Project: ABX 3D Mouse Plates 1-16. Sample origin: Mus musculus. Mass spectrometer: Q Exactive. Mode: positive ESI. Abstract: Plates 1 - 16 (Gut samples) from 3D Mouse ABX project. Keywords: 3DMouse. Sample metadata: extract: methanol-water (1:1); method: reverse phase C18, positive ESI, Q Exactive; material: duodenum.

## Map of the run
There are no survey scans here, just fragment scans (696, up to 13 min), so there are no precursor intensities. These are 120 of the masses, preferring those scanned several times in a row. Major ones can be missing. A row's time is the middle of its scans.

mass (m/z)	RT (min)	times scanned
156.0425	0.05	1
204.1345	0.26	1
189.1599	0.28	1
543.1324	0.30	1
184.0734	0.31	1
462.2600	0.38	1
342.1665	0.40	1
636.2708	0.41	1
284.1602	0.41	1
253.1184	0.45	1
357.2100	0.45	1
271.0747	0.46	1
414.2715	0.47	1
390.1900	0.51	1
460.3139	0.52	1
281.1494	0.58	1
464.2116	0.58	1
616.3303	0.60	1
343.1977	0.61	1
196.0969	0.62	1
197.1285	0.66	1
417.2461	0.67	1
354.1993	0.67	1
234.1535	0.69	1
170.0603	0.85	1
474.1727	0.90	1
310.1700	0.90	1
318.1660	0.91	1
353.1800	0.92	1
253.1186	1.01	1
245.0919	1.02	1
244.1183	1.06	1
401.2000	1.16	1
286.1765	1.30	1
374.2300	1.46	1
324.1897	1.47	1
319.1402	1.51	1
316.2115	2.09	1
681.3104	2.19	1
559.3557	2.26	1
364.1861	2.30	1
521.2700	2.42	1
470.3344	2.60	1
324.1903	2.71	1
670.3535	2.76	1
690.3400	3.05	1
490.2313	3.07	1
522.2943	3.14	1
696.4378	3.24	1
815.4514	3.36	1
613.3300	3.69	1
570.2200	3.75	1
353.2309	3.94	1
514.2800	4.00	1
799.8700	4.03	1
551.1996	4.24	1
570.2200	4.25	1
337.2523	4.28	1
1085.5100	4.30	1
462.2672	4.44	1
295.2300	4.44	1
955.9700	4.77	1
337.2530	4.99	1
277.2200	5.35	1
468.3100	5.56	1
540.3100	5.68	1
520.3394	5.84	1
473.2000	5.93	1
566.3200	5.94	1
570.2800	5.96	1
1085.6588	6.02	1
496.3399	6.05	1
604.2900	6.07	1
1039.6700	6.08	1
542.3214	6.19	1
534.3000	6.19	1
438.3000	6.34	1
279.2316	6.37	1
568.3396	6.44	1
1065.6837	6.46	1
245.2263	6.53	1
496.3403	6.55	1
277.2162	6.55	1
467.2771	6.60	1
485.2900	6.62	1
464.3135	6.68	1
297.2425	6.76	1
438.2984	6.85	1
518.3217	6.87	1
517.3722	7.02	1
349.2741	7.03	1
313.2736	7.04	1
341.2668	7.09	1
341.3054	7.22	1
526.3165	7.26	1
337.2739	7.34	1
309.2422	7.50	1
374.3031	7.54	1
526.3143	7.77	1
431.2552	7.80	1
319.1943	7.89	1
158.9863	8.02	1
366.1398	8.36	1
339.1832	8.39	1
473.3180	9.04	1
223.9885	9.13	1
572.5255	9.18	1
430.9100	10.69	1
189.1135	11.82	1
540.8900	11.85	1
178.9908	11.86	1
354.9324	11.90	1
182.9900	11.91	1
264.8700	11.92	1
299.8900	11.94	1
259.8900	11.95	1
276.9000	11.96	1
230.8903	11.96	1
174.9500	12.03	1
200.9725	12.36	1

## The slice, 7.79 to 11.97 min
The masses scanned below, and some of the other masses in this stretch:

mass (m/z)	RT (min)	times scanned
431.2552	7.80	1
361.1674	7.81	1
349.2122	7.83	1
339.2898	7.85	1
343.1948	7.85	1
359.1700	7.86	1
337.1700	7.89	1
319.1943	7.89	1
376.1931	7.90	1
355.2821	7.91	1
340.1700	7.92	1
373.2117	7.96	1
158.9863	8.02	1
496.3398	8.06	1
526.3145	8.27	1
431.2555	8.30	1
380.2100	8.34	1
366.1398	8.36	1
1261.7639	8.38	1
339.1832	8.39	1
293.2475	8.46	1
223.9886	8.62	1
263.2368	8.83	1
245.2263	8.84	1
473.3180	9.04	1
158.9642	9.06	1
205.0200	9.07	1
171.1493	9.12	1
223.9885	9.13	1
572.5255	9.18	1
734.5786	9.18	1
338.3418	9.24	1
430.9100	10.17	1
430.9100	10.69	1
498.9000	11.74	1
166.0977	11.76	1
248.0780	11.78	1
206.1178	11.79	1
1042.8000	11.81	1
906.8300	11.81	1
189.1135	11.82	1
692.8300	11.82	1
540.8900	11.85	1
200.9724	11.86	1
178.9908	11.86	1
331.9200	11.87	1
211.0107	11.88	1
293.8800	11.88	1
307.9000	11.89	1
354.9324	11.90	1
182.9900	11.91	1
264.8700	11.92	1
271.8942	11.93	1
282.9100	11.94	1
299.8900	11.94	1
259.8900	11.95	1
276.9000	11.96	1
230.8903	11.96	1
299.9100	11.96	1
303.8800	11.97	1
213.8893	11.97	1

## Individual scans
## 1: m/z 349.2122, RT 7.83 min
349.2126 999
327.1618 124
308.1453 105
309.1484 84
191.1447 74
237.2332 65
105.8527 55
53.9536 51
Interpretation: Ion formula probably C19H29N2O4+. A better scan would help confirm this.

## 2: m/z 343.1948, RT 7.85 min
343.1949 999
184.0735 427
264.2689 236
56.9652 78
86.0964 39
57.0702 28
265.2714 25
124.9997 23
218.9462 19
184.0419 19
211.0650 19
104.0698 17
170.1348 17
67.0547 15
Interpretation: Small ions: 86.0964 C5H12N+, 57.0702 C4H9+. No formula scored well. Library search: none.

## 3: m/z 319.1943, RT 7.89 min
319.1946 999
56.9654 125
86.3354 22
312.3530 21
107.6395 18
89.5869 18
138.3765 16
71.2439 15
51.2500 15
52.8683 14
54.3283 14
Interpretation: Reads as calcium adduct ion (CaC18H31O2+). A better scan would help confirm this. Estimated probability 0.74.

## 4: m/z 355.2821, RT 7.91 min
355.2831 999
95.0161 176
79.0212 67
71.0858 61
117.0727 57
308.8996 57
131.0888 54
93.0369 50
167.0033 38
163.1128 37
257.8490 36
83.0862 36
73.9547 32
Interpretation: Small ions: 83.0862 C6H11+, 71.0858 C5H11+. No formula scored well. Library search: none.

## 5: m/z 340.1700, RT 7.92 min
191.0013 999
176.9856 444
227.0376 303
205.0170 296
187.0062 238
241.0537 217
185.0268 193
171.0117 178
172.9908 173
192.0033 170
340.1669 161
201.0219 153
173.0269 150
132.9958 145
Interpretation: No formula scored well. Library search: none.

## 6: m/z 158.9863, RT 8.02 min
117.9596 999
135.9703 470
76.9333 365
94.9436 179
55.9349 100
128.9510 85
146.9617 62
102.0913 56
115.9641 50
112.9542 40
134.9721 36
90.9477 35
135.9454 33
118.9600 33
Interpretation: Reads as inorganic or metal-containing ion. Estimated probability 0.80.

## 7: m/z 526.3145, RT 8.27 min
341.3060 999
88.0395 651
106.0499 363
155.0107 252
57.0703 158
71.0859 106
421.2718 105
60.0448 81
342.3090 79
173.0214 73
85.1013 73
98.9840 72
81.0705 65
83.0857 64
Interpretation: Tentatively the lipid LPS 18:0 (C24H48NO9P, [M+H]+). Estimated probability 0.68.
Fragment ions:
- 57.0703 = C4H9+
- 60.0448 = C2H6NO+
- 71.0859 = C5H11+
- 81.0705 = C6H9+
- 83.0857 = C6H11+
- 85.1013 = C6H13+
- 88.0395 = C3H6NO2+
- 98.9840 = H4O4P+
- 106.0499 = C3H8NO3+
- 155.0107 = C3H8O5P+
- 173.0214 = C3H10O6P+
- 341.3060 = C21H41O3+
- 421.2718 = C21H42O6P+

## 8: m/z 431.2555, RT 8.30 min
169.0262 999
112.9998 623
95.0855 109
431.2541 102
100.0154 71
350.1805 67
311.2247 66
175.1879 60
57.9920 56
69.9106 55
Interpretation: Ion formula probably C20H41NaO6P+. A better scan would help confirm this. Estimated probability 0.65.
Fragment ions:
- 95.0855 = C7H11+
- 431.2541 = C20H41NaO6P+ precursor

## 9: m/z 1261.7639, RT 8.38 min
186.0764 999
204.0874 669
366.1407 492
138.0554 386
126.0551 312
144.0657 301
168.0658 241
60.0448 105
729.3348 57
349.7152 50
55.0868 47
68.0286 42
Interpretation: Small ions: 168.0658 C8H10NO3+, 144.0657 C6H10NO3+, 138.0554 C7H8NO2+, 126.0551 C6H8NO2+, 60.0448 C2H6NO+. No formula scored well. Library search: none.

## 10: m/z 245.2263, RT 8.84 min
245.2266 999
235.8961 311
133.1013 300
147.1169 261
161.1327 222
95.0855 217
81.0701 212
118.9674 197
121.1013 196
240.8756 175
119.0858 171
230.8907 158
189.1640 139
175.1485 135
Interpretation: The ion is C18H29+. Estimated probability 0.96.
Fragment ions:
- 81.0701 = C6H9+
- 95.0855 = C7H11+
- 119.0858 = C9H11+
- 121.1013 = C9H13+
- 133.1013 = C10H13+
- 147.1169 = C11H15+
- 161.1327 = C12H17+
- 175.1485 = C13H19+
- 189.1640 = C14H21+
- 245.2266 = C18H29+ precursor
Structure candidates for C18H30O [M+H-H2O]+, most likely first:
- octadeca-7,9,12,15-tetraen-6-ol, CCC=CCC=CCC=CC=CC(O)CCCCC (14%)
- octadeca-4,6,9,12-tetraen-3-ol, CCCCCC=CCC=CCC=CC=CC(O)CC (9%)
- something else (77%)

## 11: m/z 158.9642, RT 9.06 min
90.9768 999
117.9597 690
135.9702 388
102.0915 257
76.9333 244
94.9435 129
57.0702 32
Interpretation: Reads as salt cluster ion. Estimated probability 0.80.

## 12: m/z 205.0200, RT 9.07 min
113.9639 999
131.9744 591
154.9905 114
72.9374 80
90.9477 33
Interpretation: Reads as inorganic or metal-containing ion. Estimated probability 0.80.

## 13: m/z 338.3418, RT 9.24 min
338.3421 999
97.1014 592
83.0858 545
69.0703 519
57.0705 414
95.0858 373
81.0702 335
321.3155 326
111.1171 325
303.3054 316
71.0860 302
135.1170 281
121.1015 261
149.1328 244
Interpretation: Ion C22H44NO+, likely [M+H]+ of C22H43NO; structure open. Estimated probability 0.95. Likely class: Fatty Acyls.
Fragment ions:
- 57.0705 = C4H9+
- 69.0703 = C5H9+
- 71.0860 = C5H11+
- 81.0702 = C6H9+
- 83.0858 = C6H11+
- 95.0858 = C7H11+
- 97.1014 = C7H13+
- 111.1171 = C8H15+
- 121.1015 = C9H13+
- 135.1170 = C10H15+
- 149.1328 = C11H17+
- 303.3054 = C22H39+
- 321.3155 = C22H41O+
- 338.3421 = C22H44NO+ precursor

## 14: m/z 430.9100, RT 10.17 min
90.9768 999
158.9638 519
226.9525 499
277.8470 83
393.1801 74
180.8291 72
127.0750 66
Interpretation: Reads as salt cluster ion. Estimated probability 0.80.

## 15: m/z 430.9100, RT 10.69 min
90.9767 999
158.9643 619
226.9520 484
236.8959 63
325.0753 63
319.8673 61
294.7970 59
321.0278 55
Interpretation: Reads as salt cluster ion. Estimated probability 0.80.

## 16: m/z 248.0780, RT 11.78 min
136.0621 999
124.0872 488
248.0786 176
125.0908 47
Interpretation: Ion formula probably C10H10N5O3+. A better scan would help confirm this. Estimated probability 0.70.
Fragment ions:
- 136.0621 = C5H6N5+
- 248.0786 = C10H10N5O3+ precursor

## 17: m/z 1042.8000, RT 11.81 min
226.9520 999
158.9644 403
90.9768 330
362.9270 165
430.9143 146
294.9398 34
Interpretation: Reads as salt cluster ion. Estimated probability 0.90.

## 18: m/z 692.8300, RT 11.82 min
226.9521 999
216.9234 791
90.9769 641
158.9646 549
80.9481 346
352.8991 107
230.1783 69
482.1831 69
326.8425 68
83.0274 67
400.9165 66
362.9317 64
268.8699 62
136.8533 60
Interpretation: Reads as inorganic or metal-containing ion. Estimated probability 0.80.

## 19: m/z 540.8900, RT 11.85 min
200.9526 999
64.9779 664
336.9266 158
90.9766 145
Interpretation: Reads as inorganic or metal-containing ion. Estimated probability 0.80.

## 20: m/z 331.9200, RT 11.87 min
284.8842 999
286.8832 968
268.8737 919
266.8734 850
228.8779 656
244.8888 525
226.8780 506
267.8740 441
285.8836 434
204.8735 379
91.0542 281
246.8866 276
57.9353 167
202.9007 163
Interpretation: Reads as inorganic or metal-containing ion. Estimated probability 0.80.

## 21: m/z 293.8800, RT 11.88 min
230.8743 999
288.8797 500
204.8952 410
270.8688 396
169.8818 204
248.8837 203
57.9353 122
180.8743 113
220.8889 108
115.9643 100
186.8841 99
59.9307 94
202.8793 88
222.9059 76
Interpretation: Reads as inorganic or metal-containing ion. Estimated probability 0.80.

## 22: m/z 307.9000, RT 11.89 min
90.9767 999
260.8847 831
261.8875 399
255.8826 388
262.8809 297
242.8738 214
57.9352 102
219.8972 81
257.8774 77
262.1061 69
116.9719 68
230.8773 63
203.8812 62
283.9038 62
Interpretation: Reads as inorganic or metal-containing ion. Estimated probability 0.80.

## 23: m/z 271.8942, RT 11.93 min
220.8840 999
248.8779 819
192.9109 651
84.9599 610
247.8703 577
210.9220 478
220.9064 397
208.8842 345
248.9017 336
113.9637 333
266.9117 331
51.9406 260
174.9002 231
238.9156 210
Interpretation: Reads as inorganic or metal-containing ion. Estimated probability 0.80.

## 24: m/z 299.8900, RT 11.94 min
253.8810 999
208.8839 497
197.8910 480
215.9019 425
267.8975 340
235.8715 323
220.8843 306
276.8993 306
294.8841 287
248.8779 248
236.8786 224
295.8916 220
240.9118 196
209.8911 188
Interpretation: Reads as inorganic or metal-containing ion. Estimated probability 0.80.

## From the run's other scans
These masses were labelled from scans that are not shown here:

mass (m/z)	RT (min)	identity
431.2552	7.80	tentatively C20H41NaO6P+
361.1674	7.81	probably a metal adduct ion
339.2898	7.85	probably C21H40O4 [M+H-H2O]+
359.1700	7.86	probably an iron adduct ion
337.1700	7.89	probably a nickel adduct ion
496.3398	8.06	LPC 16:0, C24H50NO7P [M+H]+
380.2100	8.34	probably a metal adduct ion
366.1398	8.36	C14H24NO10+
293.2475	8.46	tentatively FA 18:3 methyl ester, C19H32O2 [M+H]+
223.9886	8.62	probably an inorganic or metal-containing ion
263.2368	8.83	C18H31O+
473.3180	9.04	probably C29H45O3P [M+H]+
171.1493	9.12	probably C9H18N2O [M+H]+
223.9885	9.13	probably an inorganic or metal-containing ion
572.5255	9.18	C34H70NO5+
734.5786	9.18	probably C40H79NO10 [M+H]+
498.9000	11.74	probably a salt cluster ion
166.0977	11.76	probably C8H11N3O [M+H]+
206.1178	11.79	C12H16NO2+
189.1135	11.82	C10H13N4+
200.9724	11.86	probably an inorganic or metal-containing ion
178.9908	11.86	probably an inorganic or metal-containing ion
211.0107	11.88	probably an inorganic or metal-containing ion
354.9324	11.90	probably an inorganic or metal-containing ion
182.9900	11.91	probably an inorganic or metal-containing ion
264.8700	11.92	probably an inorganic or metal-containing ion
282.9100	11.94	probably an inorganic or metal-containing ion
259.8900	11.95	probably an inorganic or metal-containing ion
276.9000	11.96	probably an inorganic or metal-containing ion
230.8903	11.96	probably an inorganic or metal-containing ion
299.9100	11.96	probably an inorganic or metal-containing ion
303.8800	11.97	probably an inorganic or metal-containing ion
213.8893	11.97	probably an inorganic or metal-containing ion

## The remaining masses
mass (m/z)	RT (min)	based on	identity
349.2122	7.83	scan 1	tentatively C19H29N2O4+
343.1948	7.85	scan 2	unknown
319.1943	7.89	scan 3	probably a calcium adduct ion
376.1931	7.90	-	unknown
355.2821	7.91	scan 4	unknown
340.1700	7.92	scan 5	unknown
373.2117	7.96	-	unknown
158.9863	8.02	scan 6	probably an inorganic or metal-containing ion
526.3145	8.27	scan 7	tentatively LPS 18:0, C24H48NO9P [M+H]+
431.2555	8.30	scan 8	tentatively C20H41NaO6P+
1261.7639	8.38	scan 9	unknown
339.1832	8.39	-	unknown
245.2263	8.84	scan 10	C18H29+
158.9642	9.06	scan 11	probably a salt cluster ion
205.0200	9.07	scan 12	probably an inorganic or metal-containing ion
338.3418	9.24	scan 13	probably C22H43NO [M+H]+
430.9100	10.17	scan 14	probably a salt cluster ion
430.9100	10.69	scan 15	probably a salt cluster ion
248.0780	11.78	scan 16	tentatively C10H10N5O3+
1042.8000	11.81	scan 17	probably a salt cluster ion
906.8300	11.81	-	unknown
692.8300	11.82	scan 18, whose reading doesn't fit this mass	unknown
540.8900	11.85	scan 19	probably an inorganic or metal-containing ion
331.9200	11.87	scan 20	probably an inorganic or metal-containing ion
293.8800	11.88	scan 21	probably an inorganic or metal-containing ion
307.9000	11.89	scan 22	probably an inorganic or metal-containing ion
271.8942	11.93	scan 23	probably an inorganic or metal-containing ion
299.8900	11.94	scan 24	probably an inorganic or metal-containing ion